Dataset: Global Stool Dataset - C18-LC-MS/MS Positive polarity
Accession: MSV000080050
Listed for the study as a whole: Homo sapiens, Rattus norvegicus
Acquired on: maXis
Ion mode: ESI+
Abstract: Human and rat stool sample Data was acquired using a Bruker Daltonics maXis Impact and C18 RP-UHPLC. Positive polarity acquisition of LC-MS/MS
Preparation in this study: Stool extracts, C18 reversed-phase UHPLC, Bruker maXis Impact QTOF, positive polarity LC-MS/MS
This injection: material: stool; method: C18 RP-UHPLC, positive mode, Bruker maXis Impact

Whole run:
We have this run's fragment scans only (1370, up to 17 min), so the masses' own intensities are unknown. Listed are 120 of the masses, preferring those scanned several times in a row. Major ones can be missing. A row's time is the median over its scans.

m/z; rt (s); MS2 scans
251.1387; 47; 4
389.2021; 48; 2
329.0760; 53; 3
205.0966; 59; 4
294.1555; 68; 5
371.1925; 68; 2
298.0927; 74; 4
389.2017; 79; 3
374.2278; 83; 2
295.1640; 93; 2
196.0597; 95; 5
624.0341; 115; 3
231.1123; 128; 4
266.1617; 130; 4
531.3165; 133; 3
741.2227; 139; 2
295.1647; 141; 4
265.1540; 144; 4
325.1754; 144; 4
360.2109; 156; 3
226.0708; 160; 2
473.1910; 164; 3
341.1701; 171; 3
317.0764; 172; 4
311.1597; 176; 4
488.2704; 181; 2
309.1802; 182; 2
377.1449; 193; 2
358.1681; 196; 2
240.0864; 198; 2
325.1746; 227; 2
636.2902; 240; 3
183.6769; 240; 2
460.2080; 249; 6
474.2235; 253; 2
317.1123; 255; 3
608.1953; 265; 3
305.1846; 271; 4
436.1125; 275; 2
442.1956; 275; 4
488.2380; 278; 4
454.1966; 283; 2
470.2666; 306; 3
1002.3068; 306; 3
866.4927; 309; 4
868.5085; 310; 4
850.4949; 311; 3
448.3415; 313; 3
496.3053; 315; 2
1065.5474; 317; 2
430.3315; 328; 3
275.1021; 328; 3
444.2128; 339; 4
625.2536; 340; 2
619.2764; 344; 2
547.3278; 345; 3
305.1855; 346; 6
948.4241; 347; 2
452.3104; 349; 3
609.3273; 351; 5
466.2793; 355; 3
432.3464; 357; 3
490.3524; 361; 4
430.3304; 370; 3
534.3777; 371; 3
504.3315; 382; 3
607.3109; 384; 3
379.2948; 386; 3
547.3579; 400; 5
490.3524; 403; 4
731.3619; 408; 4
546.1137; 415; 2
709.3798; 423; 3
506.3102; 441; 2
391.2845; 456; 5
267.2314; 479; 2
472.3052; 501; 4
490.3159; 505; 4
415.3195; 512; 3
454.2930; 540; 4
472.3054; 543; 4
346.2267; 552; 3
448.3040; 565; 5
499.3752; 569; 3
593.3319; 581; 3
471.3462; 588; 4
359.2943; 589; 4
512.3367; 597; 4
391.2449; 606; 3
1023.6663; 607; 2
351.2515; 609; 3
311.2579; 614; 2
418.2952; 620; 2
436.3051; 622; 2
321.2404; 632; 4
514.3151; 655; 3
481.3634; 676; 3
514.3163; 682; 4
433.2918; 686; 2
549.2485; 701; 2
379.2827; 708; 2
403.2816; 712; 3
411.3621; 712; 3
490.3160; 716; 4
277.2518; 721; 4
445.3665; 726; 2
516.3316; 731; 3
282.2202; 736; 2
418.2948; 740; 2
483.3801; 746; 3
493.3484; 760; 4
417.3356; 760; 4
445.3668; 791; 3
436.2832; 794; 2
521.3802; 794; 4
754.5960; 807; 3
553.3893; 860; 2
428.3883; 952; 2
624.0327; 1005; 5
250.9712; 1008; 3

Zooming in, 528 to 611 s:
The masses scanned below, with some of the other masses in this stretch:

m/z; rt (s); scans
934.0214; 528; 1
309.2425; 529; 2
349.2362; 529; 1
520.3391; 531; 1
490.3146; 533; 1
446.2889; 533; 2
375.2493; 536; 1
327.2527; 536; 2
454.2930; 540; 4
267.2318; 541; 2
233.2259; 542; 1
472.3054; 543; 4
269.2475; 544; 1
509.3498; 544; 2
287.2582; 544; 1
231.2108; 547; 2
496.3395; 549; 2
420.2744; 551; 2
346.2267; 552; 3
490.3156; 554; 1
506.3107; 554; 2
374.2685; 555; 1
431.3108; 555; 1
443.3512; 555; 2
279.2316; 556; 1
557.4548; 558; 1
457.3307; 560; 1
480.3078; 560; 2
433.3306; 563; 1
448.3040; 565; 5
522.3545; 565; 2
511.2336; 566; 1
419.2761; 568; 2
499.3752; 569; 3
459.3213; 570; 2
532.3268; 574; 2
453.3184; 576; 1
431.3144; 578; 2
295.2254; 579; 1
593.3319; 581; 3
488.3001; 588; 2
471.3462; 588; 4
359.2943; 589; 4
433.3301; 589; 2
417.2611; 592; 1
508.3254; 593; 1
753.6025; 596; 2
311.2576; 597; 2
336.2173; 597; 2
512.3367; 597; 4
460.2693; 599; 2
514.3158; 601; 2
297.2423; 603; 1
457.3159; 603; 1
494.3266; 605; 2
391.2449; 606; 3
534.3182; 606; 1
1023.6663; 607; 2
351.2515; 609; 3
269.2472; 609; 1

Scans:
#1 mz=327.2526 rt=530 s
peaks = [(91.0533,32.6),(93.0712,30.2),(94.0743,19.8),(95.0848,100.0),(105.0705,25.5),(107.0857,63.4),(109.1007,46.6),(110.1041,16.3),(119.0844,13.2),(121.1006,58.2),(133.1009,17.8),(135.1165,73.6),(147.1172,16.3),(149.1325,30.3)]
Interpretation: Best ion formula, uncertain: C19H35O4+. Another ion of the same compound would help confirm this. Estimated probability 0.88.
Peak formulas, by exact mass: m/z 91.0533 C7H7+; m/z 95.0848 C7H11+; m/z 107.0857 C8H11+; m/z 109.1007 C8H13+; m/z 119.0844 C9H11+; m/z 121.1006 C9H13+; m/z 133.1009 C10H13+; m/z 135.1165 C10H15+; m/z 147.1172 C11H15+; m/z 149.1325 C11H17+

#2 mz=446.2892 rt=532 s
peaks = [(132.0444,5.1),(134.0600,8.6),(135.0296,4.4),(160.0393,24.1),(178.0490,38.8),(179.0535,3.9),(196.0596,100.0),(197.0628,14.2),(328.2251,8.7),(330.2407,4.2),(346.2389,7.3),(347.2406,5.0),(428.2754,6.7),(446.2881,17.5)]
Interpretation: Best ion formula, uncertain: C26H40NO5+. Estimated probability 0.60.
Peak formulas, by exact mass: m/z 132.0444 C8H6NO+; m/z 134.0600 C8H8NO+; m/z 160.0393 C9H6NO2+; m/z 178.0490 C9H8NO3+; m/z 196.0596 C9H10NO4+; m/z 328.2251 C21H30NO2+; m/z 330.2407 C21H32NO2+; m/z 446.2881 C26H40NO5+ (precursor)

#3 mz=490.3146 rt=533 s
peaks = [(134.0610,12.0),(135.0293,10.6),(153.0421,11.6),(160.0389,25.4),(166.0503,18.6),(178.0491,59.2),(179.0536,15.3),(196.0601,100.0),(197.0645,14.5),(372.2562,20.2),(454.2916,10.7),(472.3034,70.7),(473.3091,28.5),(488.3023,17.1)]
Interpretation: Mass differences fit H2O to 472.3034, 2 H2O to 454.2916.

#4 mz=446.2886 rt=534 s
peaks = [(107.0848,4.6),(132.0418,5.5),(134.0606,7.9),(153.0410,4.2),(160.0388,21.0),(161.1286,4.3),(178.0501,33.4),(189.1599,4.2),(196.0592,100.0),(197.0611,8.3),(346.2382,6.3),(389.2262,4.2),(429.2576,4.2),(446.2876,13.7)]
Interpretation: Best ion formula, uncertain: C26H40NO5+. Estimated probability 0.60.
Peak formulas, by exact mass: m/z 107.0848 C8H11+; m/z 134.0606 C8H8NO+; m/z 160.0388 C9H6NO2+; m/z 178.0501 C9H8NO3+; m/z 196.0592 C9H10NO4+; m/z 346.2382 C21H32NO3+; m/z 446.2876 C26H40NO5+ (precursor)

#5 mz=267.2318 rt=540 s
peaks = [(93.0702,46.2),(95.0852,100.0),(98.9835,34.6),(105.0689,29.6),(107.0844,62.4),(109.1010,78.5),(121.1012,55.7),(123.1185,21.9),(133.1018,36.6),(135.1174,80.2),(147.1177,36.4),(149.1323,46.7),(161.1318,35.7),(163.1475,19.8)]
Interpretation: The ion is C17H31O2+. Estimated probability 1.00.
Peak formulas, by exact mass: m/z 93.0702 C7H9+; m/z 95.0852 C7H11+; m/z 105.0689 C8H9+; m/z 107.0844 C8H11+; m/z 109.1010 C8H13+; m/z 121.1012 C9H13+; m/z 149.1323 C11H17+; m/z 163.1475 C12H19+

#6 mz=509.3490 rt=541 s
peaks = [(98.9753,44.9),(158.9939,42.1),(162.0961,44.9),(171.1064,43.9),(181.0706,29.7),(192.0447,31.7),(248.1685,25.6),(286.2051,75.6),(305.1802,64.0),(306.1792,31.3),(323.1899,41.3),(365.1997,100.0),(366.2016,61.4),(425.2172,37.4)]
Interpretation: No confident match or formula.

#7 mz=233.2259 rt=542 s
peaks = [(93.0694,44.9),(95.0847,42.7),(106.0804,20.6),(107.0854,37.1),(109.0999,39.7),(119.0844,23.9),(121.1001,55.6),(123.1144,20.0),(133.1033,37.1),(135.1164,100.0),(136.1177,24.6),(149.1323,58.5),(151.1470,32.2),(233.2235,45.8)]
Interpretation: The ion is C17H29+. Estimated probability 0.93.
Peak formulas, by exact mass: m/z 93.0694 C7H9+; m/z 95.0847 C7H11+; m/z 107.0854 C8H11+; m/z 109.0999 C8H13+; m/z 119.0844 C9H11+; m/z 121.1001 C9H13+; m/z 135.1164 C10H15+ (loss of C7H14); m/z 149.1323 C11H17+ (loss of C6H12); m/z 151.1470 C11H19+ (loss of C6H10); m/z 233.2235 C17H29+ (precursor)

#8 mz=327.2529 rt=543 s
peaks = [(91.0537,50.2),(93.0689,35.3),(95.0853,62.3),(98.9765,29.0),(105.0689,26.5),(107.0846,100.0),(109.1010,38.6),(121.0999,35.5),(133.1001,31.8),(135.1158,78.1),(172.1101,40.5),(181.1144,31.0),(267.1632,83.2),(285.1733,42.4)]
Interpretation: Best ion formula, uncertain: C19H35O4+. Estimated probability 0.83.
Peak formulas, by exact mass: m/z 91.0537 C7H7+; m/z 93.0689 C7H9+; m/z 95.0853 C7H11+; m/z 105.0689 C8H9+; m/z 107.0846 C8H11+; m/z 109.1010 C8H13+; m/z 121.0999 C9H13+; m/z 133.1001 C10H13+; m/z 135.1158 C10H15+
Ranked candidates for C19H34O4 [M+H]+: 1-Acetoxy-2-hydroxy-16-heptadecen-4-one, C=CCCCCCCCCCCCC(=O)CC(O)COC(C)=O: 0.14; not listed: 0.86

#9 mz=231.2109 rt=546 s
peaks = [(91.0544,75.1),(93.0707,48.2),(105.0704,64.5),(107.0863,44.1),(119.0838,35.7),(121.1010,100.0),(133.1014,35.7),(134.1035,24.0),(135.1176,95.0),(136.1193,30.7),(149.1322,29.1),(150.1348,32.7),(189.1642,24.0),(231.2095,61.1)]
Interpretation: Best ion formula, uncertain: C17H27+.

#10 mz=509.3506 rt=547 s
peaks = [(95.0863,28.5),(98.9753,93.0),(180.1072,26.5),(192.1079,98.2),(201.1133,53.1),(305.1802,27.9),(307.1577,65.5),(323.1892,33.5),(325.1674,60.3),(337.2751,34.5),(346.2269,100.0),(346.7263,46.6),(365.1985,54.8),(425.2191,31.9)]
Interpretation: Unassigned.

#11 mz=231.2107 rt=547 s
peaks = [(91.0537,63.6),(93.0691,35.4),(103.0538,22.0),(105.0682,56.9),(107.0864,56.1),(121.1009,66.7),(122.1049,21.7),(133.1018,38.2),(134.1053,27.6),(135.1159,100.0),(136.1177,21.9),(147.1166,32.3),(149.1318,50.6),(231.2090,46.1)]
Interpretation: Best ion formula, uncertain: C17H27+.

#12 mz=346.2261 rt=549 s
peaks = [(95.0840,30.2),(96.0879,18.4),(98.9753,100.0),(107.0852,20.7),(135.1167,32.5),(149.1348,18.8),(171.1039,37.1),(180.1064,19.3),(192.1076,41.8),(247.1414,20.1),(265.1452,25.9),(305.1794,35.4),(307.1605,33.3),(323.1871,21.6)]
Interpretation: Fragments with one fitting formula: 135.1167 C10H15+, 107.0852 C8H11+.

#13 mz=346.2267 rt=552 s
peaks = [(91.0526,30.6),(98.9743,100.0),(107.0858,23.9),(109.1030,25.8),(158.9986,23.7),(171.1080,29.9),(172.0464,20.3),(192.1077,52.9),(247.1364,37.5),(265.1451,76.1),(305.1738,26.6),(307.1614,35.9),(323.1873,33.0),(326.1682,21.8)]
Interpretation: Fragments with one fitting formula: 107.0858 C8H11+.

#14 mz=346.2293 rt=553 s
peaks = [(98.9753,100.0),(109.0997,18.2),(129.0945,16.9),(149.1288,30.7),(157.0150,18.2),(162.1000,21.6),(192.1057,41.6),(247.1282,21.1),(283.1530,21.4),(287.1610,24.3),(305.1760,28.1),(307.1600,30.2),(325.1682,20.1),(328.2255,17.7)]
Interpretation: Not annotated.

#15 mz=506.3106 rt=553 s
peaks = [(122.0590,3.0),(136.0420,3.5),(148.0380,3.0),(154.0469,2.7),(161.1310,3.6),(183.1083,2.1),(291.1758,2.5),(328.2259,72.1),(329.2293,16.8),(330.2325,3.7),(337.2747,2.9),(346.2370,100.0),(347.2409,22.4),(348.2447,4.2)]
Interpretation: Best ion formula, uncertain: C28H44NO7+. Estimated probability 0.58.
Peak formulas, by exact mass: m/z 328.2259 C21H30NO2+; m/z 346.2370 C21H32NO3+

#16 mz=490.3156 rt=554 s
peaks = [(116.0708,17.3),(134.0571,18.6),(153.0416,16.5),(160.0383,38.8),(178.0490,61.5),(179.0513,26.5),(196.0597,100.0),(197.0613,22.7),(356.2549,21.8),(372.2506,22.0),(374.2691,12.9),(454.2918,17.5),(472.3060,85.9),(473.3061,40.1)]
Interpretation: The ion is best explained as C28H44NO6+.
Peak formulas, by exact mass: m/z 116.0708 C5H10NO2+; m/z 153.0416 C7H7NO3+•; m/z 160.0383 C9H6NO2+; m/z 178.0490 C9H8NO3+; m/z 196.0597 C9H10NO4+; m/z 372.2506 C23H34NO3+; m/z 374.2691 C23H36NO3+; m/z 454.2918 C28H40NO4+ (loss of 2 H2O); m/z 472.3060 C28H42NO5+ (loss of H2O)

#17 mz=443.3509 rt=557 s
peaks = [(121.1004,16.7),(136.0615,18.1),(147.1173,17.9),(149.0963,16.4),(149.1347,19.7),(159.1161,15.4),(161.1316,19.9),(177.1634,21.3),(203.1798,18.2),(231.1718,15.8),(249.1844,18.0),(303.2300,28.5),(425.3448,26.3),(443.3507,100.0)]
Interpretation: The ion is C29H47O3+. Estimated probability 0.99.
Peak formulas, by exact mass: m/z 121.1004 C9H13+; m/z 147.1173 C11H15+; m/z 149.0963 C10H13O+; m/z 159.1161 C12H15+; m/z 161.1316 C12H17+; m/z 177.1634 C13H21+; m/z 203.1798 C15H23+; m/z 249.1844 C16H25O2+; m/z 303.2300 C20H31O2+; m/z 443.3507 C29H47O3+ (precursor)

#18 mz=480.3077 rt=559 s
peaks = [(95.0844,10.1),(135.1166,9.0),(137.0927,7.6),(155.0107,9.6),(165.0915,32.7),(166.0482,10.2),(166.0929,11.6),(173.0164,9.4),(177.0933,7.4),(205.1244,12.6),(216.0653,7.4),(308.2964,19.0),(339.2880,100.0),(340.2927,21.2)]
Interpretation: Lipid: LPE 18:1 (C23H46NO7P, [M+H]+). The chain is known only by its carbons and double bonds.
Peak formulas, by exact mass: m/z 95.0844 C7H11+; m/z 135.1166 C10H15+; m/z 155.0107 C3H8O5P+; m/z 339.2880 C21H39O3+

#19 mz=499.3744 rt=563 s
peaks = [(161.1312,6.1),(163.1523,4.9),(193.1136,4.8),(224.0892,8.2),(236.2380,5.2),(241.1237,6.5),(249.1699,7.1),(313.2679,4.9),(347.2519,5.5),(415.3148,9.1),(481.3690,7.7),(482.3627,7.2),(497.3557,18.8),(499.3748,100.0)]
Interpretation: Best ion formula, uncertain: C30H52NaO4+. A better scan would help confirm this.

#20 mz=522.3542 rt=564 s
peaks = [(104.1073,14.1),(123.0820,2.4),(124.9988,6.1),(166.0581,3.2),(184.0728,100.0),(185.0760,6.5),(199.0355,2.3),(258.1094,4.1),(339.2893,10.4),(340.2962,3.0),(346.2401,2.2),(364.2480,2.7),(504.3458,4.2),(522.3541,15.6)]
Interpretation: Lipid: LPC 18:1 (C26H52NO7P, [M+H]+). The chain is known only by its carbons and double bonds.
Peak formulas, by exact mass: m/z 104.1073 C5H14NO+; m/z 124.9988 C2H6O4P+; m/z 184.0728 C5H15NO4P+; m/z 258.1094 C8H21NO6P+; m/z 339.2893 C21H39O3+; m/z 504.3458 C26H51NO6P+ (loss of H2O); m/z 522.3541 C26H53NO7P+ (precursor)

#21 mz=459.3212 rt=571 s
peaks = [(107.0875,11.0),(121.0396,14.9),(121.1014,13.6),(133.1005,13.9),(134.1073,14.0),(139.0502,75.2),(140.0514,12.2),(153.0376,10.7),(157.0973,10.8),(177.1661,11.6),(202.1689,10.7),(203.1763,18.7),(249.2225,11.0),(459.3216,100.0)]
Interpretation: Best ion formula, uncertain: C27H43N2O4+. Estimated probability 0.83.
Peak formulas, by exact mass: m/z 121.0396 C6H5N2O+; m/z 121.1014 C9H13+; m/z 133.1005 C10H13+; m/z 139.0502 C6H7N2O2+; m/z 157.0973 C7H13N2O2+; m/z 459.3216 C27H43N2O4+ (precursor)
Ranked candidates for C27H42N2O4 [M+H]+: COCC12CCC(C)(O)CC1CCC1C3CCC(C(=O)Cn4cc(OC)cn4)C3(C)CCC12: 0.31; not listed: 0.69

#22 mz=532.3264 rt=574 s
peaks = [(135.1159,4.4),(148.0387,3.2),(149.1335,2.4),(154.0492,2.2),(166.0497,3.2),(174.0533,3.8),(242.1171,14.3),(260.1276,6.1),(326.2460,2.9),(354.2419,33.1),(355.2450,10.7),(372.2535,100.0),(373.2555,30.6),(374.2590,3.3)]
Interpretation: Formula C30H45NO7 ([M+H]+), rings plus double bonds: 9. No structure assigned.
Peak formulas, by exact mass: m/z 135.1159 C10H15+; m/z 242.1171 C15H16NO2+; m/z 260.1276 C15H18NO3+; m/z 354.2419 C23H32NO2+; m/z 372.2535 C23H34NO3+

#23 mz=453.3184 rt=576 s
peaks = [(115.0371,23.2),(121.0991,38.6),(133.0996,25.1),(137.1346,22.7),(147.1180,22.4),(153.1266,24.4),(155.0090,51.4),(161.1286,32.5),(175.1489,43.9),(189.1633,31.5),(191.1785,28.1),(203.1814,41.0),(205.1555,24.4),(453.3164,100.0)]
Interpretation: No annotation.

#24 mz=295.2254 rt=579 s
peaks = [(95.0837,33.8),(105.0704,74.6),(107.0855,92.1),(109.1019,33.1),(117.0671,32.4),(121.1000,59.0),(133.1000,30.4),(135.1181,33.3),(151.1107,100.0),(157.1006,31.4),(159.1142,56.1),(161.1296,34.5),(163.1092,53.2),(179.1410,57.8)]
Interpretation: The ion is C18H31O3+.

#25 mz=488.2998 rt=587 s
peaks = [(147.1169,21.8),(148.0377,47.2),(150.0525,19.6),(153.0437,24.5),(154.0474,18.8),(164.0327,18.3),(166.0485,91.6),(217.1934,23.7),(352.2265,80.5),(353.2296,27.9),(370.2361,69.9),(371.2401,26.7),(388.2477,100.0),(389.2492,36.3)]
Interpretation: Ion C28H42NO6+, likely [M+H]+ of C28H41NO6; structure open. Estimated probability 0.76.
Peak formulas, by exact mass: m/z 147.1169 C11H15+; m/z 164.0327 C8H6NO3+; m/z 166.0485 C8H8NO3+; m/z 217.1934 C16H25+; m/z 352.2265 C23H30NO2+; m/z 370.2361 C23H32NO3+; m/z 388.2477 C23H34NO4+

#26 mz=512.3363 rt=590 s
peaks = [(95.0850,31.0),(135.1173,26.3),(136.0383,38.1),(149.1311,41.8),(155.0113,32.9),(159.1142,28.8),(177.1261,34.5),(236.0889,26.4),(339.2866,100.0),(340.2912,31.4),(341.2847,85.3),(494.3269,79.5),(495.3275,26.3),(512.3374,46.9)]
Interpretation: The ion is C31H46NO5+. Estimated probability 0.91.
Peak formulas, by exact mass: m/z 95.0850 C7H11+; m/z 135.1173 C10H15+; m/z 136.0383 C7H6NO2+; m/z 149.1311 C11H17+; m/z 177.1261 C12H17O+; m/z 339.2866 C21H39O3+; m/z 494.3269 C31H44NO4+ (loss of H2O); m/z 512.3374 C31H46NO5+ (precursor)

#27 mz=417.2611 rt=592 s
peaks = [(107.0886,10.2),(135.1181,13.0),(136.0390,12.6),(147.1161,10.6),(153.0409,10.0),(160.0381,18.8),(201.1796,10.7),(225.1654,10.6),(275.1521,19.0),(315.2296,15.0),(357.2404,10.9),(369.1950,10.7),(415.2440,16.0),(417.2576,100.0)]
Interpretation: Best ion formula, uncertain: C23H38NaO5+. Another ion of the same compound would help confirm this.

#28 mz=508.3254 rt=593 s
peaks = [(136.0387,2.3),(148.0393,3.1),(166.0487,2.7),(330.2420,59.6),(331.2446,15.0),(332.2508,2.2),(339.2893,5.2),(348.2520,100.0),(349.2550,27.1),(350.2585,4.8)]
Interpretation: Best ion formula, uncertain: C28H46NO7+. Estimated probability 0.79.
Peak formulas, by exact mass: m/z 330.2420 C21H32NO2+; m/z 339.2893 C21H39O3+; m/z 348.2520 C21H34NO3+

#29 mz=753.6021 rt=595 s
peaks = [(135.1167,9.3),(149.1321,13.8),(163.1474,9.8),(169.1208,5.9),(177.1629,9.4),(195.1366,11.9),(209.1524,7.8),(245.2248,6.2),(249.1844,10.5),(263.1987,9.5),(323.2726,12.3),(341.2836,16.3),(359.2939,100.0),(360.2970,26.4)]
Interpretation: The ion is C48H81O6+. Estimated probability 1.00. Likely class: Steroids and steroid derivatives.
Peak formulas, by exact mass: m/z 135.1167 C10H15+; m/z 149.1321 C11H17+; m/z 163.1474 C12H19+; m/z 169.1208 C10H17O2+; m/z 177.1629 C13H21+; m/z 195.1366 C12H19O2+; m/z 209.1524 C13H21O2+; m/z 245.2248 C18H29+; m/z 249.1844 C16H25O2+; m/z 263.1987 C17H27O2+; m/z 323.2726 C24H35+; m/z 341.2836 C24H37O+; m/z 359.2939 C24H39O2+

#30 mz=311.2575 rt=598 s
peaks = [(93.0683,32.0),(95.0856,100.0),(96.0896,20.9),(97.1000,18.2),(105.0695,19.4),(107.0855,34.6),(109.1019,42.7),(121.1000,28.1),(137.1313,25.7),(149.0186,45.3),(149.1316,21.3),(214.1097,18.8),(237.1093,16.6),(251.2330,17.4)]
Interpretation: The ion is C19H35O3+. Much of the strong signal is not assigned to this ion.

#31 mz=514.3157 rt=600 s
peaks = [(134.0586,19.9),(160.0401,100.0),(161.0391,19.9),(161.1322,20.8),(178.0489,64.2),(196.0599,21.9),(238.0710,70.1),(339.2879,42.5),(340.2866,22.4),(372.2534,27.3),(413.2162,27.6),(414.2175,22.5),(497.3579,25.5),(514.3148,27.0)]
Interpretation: Fragments with one fitting formula: 161.1322 C12H17+.

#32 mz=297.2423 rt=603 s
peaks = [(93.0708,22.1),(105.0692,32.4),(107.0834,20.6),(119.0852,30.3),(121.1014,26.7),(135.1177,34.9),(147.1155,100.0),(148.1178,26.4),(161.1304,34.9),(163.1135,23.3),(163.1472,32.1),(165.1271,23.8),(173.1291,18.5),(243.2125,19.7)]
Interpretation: The ion is C18H33O3+. A better scan would help confirm this.

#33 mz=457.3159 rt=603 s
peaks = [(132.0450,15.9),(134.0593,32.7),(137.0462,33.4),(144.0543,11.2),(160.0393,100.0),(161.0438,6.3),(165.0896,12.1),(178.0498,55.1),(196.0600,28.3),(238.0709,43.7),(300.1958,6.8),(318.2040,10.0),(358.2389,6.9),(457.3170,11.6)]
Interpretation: Fragments with one fitting formula: 144.0543 C8H6N3+.

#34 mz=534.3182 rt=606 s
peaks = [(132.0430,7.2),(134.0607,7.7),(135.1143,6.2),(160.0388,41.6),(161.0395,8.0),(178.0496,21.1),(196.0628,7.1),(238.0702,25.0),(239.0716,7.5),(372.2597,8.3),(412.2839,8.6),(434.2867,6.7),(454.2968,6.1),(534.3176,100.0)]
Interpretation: Unassigned.

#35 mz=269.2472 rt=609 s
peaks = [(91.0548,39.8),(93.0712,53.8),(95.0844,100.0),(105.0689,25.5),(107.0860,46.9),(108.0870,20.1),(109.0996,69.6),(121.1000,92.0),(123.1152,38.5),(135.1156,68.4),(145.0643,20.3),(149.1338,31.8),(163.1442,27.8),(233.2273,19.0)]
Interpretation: Fragments with one fitting formula: 95.0844 C7H11+.

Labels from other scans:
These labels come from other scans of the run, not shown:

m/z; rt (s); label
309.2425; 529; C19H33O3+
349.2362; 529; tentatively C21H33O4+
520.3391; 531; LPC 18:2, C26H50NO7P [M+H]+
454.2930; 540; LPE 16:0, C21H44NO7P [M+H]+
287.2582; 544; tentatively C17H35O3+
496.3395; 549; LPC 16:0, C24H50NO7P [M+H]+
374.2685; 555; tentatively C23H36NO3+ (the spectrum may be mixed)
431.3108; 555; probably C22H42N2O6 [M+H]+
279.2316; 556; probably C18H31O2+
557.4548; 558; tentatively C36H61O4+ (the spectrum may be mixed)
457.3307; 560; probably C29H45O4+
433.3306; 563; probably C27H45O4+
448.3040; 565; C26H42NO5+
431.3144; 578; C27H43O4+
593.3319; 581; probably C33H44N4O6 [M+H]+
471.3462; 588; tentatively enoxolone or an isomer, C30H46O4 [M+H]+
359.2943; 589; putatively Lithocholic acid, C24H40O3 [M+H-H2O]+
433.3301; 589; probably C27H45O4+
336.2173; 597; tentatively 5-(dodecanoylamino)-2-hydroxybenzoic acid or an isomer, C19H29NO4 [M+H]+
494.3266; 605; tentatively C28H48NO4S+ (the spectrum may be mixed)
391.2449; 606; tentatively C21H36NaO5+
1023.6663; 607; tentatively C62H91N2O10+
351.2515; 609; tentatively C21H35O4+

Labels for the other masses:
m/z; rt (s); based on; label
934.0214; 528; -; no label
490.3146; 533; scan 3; no label
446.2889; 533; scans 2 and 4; tentatively C26H40NO5+
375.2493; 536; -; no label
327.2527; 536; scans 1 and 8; tentatively C19H35O4+
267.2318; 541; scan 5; C17H31O2+
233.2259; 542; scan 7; C17H29+
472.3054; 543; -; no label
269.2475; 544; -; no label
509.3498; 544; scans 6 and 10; no label
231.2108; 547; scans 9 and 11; tentatively C17H27+
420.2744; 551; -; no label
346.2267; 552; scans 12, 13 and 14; no label
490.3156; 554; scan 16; C28H44NO6+
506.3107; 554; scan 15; tentatively C28H44NO7+
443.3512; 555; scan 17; C29H47O3+
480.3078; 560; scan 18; LPE 18:1, C23H46NO7P [M+H]+
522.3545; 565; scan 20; LPC 18:1, C26H52NO7P [M+H]+
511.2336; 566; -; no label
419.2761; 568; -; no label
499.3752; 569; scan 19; tentatively C30H52NaO4+
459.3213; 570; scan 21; tentatively C27H43N2O4+
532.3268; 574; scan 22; probably C30H45NO7 [M+H]+
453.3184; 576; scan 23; no label
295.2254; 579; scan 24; probably C18H31O3+
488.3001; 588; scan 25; probably C28H41NO6 [M+H]+
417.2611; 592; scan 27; tentatively C23H38NaO5+
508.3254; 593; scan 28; tentatively C28H46NO7+
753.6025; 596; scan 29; C48H81O6+
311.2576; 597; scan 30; probably C19H35O3+ (the spectrum may be mixed)
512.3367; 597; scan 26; C31H46NO5+
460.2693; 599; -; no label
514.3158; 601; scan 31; no label
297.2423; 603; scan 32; probably C18H33O3+
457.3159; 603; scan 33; no label
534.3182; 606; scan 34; no label
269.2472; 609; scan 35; no label